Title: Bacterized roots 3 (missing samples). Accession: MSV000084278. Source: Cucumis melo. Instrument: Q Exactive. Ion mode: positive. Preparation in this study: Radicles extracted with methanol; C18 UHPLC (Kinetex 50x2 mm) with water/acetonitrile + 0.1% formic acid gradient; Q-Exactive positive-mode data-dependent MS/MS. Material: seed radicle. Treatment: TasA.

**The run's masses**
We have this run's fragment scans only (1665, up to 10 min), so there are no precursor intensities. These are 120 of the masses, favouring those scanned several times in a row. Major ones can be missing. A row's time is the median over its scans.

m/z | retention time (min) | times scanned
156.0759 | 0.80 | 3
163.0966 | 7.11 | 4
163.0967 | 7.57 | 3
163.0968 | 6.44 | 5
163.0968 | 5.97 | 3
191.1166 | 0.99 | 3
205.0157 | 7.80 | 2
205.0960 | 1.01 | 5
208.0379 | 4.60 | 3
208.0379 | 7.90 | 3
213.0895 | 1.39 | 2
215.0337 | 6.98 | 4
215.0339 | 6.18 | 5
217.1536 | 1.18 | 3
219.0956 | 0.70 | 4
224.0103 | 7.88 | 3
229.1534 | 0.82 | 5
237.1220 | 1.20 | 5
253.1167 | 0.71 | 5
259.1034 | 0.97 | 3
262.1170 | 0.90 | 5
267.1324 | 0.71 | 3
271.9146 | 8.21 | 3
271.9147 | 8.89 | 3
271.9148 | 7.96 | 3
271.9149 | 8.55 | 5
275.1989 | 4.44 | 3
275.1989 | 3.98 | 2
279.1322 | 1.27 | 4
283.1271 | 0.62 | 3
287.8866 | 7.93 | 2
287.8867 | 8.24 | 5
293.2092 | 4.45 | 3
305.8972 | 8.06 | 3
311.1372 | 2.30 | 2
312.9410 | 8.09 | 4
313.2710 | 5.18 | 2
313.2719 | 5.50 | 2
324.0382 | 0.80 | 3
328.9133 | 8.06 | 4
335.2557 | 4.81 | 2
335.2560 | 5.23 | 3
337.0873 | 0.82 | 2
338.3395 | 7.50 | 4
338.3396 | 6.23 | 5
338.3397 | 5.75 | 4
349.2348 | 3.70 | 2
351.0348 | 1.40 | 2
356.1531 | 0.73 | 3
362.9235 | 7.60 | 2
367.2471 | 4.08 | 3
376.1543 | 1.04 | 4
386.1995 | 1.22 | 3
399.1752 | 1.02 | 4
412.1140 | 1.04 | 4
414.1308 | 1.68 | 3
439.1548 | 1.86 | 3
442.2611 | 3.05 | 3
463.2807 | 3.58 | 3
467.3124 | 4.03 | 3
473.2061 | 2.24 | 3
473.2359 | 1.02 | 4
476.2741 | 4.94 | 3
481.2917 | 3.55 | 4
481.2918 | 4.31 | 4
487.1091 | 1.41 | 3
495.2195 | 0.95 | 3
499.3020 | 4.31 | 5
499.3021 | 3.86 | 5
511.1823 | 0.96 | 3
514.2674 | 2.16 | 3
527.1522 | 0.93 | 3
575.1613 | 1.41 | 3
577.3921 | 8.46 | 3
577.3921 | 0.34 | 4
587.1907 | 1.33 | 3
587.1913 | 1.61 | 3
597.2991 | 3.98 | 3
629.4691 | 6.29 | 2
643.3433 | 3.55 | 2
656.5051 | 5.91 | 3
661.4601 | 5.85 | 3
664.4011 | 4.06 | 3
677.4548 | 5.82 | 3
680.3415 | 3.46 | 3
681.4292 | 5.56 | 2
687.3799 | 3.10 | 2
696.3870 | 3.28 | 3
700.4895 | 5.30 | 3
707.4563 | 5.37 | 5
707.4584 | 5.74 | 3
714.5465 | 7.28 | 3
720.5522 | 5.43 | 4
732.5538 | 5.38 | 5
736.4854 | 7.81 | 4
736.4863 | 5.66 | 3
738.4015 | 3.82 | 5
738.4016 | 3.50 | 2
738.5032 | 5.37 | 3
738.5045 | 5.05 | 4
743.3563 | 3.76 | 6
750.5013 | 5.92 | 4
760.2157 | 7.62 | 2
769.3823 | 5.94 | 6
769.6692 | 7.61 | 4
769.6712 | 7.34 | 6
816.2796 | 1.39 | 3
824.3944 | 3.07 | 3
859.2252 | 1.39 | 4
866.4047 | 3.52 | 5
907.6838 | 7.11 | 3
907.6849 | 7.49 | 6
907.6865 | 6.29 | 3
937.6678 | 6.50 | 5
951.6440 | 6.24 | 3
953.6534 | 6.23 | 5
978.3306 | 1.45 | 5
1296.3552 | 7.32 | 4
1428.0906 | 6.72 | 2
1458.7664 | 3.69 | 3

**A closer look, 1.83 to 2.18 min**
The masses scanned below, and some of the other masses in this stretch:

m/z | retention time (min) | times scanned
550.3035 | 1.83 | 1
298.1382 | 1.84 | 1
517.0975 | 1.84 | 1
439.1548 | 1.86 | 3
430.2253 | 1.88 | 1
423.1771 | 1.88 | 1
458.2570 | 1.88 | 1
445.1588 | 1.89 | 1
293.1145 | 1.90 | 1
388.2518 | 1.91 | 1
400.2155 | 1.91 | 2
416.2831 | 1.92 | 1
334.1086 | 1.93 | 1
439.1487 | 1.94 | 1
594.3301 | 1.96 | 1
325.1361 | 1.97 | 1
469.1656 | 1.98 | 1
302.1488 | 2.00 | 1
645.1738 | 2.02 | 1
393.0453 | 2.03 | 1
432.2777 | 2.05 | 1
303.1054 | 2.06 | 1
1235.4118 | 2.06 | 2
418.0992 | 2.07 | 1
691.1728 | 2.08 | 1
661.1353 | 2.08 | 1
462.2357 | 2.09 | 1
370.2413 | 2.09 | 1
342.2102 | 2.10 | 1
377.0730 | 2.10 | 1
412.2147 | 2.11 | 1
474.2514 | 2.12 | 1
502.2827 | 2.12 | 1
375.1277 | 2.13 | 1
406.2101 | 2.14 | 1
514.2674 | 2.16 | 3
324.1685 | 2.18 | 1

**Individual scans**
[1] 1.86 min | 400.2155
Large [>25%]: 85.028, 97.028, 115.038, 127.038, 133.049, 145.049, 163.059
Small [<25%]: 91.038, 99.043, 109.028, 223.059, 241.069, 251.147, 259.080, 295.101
Ion C16H34NO10+, likely [M+NH4]+ of C16H30O10; structure open. Class: Fatty Acyls.
Structure candidates for C16H30O10 [M+NH4]+, most likely first:
CC(C)CCOC1OC(COC2OCC(O)C(O)C2O)C(O)C(O)C1O 0.13
CCCCCOC1OC(COC2OCC(O)C(O)C2O)C(O)C(O)C1O (in silico) 0.07
something else 0.80
Peak assignments:
251.147 C11H23O6+
163.059 C6H11O5+
145.049 C6H9O4+
133.049 C5H9O4+
127.038 C6H7O3+
115.038 C5H7O3+
109.028 C6H5O2+
99.043 C5H7O2+
97.028 C5H5O2+
91.038 C3H7O3+
85.028 C4H5O2+

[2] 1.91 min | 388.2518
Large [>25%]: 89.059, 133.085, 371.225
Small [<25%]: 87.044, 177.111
C16H34O9, seen as [M+NH4]+; assigned to Octaethylene glycol, OCCOCCOCCOCCOCCOCCOCCOCCO. Class: Organooxygen compounds.
Structure candidates for C16H34O9 [M+NH4]+, most likely first:
Octaethylene glycol, OCCOCCOCCOCCOCCOCCOCCOCCO 0.91
something else 0.09
Peak assignments:
371.225 C16H35O9+ (NH3 lost)
177.111 C8H17O4+ (*CCOCCOCCOCCO)
133.085 C6H13O3+ (*CCOCCOCCO)
89.059 C4H9O2+ (*CCOCCO)
87.044 C4H7O2+

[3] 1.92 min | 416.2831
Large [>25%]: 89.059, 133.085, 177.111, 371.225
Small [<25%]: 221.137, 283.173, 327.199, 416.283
Ion C18H42NO9+, likely [M+NH4]+ of C18H38O9; structure open. Class: Organooxygen compounds.
Structure candidates for C18H38O9 [M+NH4]+, most likely first:
3,6,9,12,15,18,21,24-octaoxahexacosan-1-ol, CCOCCOCCOCCOCCOCCOCCOCCOCCO 0.41
something else 0.59
Peak assignments:
416.283 C18H42NO9+ precursor
371.225 C16H35O9+ (C2H7N lost)
327.199 C14H31O8+ (C4H11NO lost)
283.173 C12H27O7+
221.137 C10H21O5+
177.111 C8H17O4+
133.085 C6H13O3+
89.059 C4H9O2+

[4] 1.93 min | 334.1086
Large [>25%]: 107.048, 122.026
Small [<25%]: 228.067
Ion C17H20NO4S+, likely [M+H]+ of C17H19NO4S; structure open. Class: Carboxylic acids and derivatives.
Peak assignments:
228.067 C10H14NO3S+
122.026 C3H8NO2S+
107.048 C7H7O+

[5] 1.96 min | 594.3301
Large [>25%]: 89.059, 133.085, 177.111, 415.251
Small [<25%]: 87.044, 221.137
Ion C24H52NO15+, likely [M+NH4]+ of C24H48O15; structure open. Class: Organooxygen compounds.
Structure candidates for C24H48O15 [M+NH4]+, most likely first:
OCCOCCOCCOCCOCCOCCOCCOCCOCCOC1OC(CO)C(O)C(O)C1O (in silico) 0.21
something else 0.79
Peak assignments:
415.251 C18H39O10+
221.137 C10H21O5+
177.111 C8H17O4+
133.085 C6H13O3+
89.059 C4H9O2+
87.044 C4H7O2+

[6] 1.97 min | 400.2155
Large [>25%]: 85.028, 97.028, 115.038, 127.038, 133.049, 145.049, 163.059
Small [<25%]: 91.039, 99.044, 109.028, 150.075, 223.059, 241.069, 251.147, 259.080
Ion C16H34NO10+, likely [M+NH4]+ of C16H30O10; structure open. Class: Fatty Acyls.
Structure candidates for C16H30O10 [M+NH4]+, most likely first:
CC(C)CCOC1OC(COC2OCC(O)C(O)C2O)C(O)C(O)C1O 0.13
CCCCCOC1OC(COC2OCC(O)C(O)C2O)C(O)C(O)C1O (in silico) 0.07
something else 0.80
Peak assignments:
251.147 C11H23O6+
163.059 C6H11O5+
150.075 C5H12NO4+
145.049 C6H9O4+
133.049 C5H9O4+
127.038 C6H7O3+
115.038 C5H7O3+
109.028 C6H5O2+
99.044 C5H7O2+
97.028 C5H5O2+
91.039 C3H7O3+
85.028 C4H5O2+

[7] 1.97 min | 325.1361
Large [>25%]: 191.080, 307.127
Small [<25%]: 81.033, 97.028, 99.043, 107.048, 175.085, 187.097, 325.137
[M+H]+ of C15H20N2O6; best candidate, uncertain: Quinoxalinedione + 2Methyl +, Cc1cc2[nH]c(=O)c(=O)n(CC(O)C(O)C(O)CO)c2cc1C. A better scan would help confirm this.
Structure candidates for C15H20N2O6 [M+H]+, most likely first:
Quinoxalinedione + 2Methyl +, Cc1cc2[nH]c(=O)c(=O)n(CC(O)C(O)C(O)CO)c2cc1C 0.51
something else 0.49
Peak assignments:
325.137 C15H21N2O6+ precursor
307.127 C15H19N2O5+ (H2O lost)
191.080 C10H11N2O2+
175.085 C10H11N2O+
107.048 C7H7O+
99.043 C5H7O2+
97.028 C5H5O2+
81.033 C5H5O+

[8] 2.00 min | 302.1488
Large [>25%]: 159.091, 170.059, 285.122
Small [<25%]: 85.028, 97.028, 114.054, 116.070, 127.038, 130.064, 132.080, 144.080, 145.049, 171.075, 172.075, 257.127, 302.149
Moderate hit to trp-pro, NC(Cc1c[nH]c2ccccc12)C(=O)N1CCCC1C(=O)O; C16H19N3O3 as [M+H]+. The formula is firmer than the structure. Belongs to Organic acids and derivatives / Carboxylic acids and derivatives.
Peak assignments:
302.149 C16H20N3O3+ precursor
285.122 C16H17N2O3+ (NH3 lost)
257.127 C15H17N2O2+ (CH3NO lost)
170.059 C11H8NO+
159.091 C10H11N2+
144.080 C10H10N+
132.080 C9H10N+

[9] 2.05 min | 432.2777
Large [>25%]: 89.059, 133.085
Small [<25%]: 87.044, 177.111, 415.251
Likely Nonaethylene glycol, OCCOCCOCCOCCOCCOCCOCCOCCOCCO (C18H38O10, [M+NH4]+). Class: Organooxygen compounds.
Structure candidates for C18H38O10 [M+NH4]+, most likely first:
Nonaethylene glycol, OCCOCCOCCOCCOCCOCCOCCOCCOCCO 0.88
something else 0.12
Peak assignments:
415.251 C18H39O10+ (NH3 lost)
177.111 C8H17O4+ (*CCOCCOCCOCCO)
133.085 C6H13O3+ (*CCOCCOCCO)
89.059 C4H9O2+ (*CCOCCO)
87.044 C4H7O2+

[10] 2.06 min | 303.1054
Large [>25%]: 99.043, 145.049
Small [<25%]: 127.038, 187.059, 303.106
Ion formula C13H19O8+; adduct and structure open.
Peak assignments:
303.106 C13H19O8+ precursor
187.059 C8H11O5+
145.049 C6H9O4+
127.038 C6H7O3+
99.043 C5H7O2+

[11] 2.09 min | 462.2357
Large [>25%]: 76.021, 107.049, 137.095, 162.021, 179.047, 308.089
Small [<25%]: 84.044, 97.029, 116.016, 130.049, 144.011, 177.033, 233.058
Small ions: 137.095 C9H13O+, 130.049 C5H8NO3+, 107.049 C7H7O+, 84.044 C4H6NO+. Formula: undetermined. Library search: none.

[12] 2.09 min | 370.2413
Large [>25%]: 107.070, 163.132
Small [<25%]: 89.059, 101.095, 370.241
Best ion formula, uncertain: C16H36NO8+. Another ion of the same compound would help confirm this.
Peak assignments:
370.241 C16H36NO8+ precursor
163.132 C8H19O3+
107.070 C4H11O3+
101.095 C6H13O+
89.059 C4H9O2+

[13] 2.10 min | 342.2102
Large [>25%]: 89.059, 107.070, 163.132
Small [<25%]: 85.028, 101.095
[M+NH4]+ of C14H28O8; probably CCCCOCCOCCOC1OC(CO)C(O)C(O)C1O or a near isomer. Class: Organooxygen compounds.
Peak assignments:
163.132 C8H19O3+
107.070 C4H11O3+
101.095 C6H13O+
89.059 C4H9O2+
85.028 C4H5O2+

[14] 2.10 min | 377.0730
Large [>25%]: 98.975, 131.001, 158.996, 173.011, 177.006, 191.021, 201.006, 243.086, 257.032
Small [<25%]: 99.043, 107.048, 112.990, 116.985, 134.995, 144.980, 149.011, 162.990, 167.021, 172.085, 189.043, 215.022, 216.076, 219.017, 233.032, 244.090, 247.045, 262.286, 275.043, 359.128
Mass differences fit C6H10O5 to 215.022. Small ions: 172.085 C10H10N3+, 99.043 C5H7O2+. Formula: undetermined. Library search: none.

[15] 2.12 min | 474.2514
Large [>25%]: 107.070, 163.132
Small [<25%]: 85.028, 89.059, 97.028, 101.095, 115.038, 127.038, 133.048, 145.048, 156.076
Ion C19H40NO12+, likely [M+NH4]+ of C19H36O12; structure open. Class: Organooxygen compounds.
Peak assignments:
163.132 C8H19O3+
145.048 C6H9O4+
133.048 C5H9O4+
127.038 C6H7O3+
115.038 C5H7O3+
107.070 C4H11O3+
101.095 C6H13O+
97.028 C5H5O2+
89.059 C4H9O2+
85.028 C4H5O2+

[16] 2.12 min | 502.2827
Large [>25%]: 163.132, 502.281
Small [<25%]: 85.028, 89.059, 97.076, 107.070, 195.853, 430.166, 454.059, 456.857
Best ion formula, uncertain: C21H44NO12+.
Peak assignments:
502.281 C21H44NO12+ precursor
163.132 C8H19O3+
107.070 C4H11O3+
89.059 C4H9O2+
85.028 C4H5O2+

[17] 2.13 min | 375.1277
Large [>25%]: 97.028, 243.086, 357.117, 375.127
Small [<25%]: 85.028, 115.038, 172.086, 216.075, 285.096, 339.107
Ion C17H19N4O6+, likely [M+H]+ of C17H18N4O6; structure open. Class: Pteridines and derivatives.
Peak assignments:
375.127 C17H19N4O6+ precursor
357.117 C17H17N4O5+ (H2O lost)
339.107 C17H15N4O4+ (2 H2O lost)
285.096 C14H13N4O3+ (C3H6O3 lost)
243.086 C12H11N4O2+
216.075 C11H10N3O2+
172.086 C10H10N3+
115.038 C5H7O3+
97.028 C5H5O2+
85.028 C4H5O2+

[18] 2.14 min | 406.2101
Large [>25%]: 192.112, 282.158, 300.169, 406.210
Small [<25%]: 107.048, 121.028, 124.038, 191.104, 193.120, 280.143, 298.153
Ion C24H28N3O3+, likely [M+H]+ of C24H27N3O3; structure open.
Structure candidates for C24H27N3O3 [M+H]+, most likely first:
Oc1ccccc1CN1CN(Cc2ccccc2O)CN(Cc2ccccc2O)C1 0.49
something else 0.51
Peak assignments:
406.210 C24H28N3O3+ precursor
300.169 C17H22N3O2+
298.153 C17H20N3O2+
282.158 C17H20N3O+
280.143 C17H18N3O+
193.120 C10H15N3O+•
192.112 C10H14N3O+
124.038 C6H6NO2+
121.028 C7H5O2+
107.048 C7H7O+

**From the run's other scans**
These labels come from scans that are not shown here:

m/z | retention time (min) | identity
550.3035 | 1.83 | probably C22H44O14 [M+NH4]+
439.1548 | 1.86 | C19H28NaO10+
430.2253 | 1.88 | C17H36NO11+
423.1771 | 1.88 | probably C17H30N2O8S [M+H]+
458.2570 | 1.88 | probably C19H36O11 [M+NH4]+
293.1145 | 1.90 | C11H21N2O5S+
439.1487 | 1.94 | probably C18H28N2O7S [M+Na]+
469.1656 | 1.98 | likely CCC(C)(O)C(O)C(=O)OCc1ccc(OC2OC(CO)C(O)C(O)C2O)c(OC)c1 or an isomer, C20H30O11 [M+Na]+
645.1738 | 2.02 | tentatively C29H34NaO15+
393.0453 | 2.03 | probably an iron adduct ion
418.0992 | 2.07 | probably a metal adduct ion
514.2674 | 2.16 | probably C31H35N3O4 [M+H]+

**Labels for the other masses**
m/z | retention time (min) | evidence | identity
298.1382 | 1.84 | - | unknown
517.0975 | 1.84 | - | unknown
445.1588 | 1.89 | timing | probably [M+Na]+ of the molecule that gives 423.1771 (C17H30N2O8S)
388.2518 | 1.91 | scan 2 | Octaethylene glycol, C16H34O9 [M+NH4]+, usually a lab contaminant
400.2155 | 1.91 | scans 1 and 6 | probably C16H30O10 [M+NH4]+
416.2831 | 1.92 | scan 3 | probably C18H38O9 [M+NH4]+
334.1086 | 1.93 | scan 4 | probably C17H19NO4S [M+H]+
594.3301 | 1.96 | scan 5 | probably C24H48O15 [M+NH4]+
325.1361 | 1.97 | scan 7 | tentatively Quinoxalinedione + 2Methyl +, C15H20N2O6 [M+H]+
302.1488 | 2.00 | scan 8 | tentatively trp-pro or an isomer, C16H19N3O3 [M+H]+
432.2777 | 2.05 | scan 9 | likely Nonaethylene glycol, C18H38O10 [M+NH4]+, usually a lab contaminant
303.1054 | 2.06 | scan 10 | C13H19O8+
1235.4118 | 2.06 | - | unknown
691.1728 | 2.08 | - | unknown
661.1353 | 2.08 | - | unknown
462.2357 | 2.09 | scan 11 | unknown
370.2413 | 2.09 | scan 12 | tentatively C16H36NO8+
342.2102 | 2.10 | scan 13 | likely CCCCOCCOCCOC1OC(CO)C(O)C(O)C1O or an isomer, C14H28O8 [M+NH4]+, usually a lab contaminant
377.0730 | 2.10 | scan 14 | unknown
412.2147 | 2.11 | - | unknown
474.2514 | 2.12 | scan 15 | probably C19H36O12 [M+NH4]+
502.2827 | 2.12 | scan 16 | tentatively C21H44NO12+
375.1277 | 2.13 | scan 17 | probably C17H18N4O6 [M+H]+
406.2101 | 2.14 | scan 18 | probably C24H27N3O3 [M+H]+
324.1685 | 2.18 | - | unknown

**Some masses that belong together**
- At 1.88 min, 2 masses probably come from one molecule, C17H30N2O8S: 423.1771 [M+H]+ and 445.1588 [M+Na]+.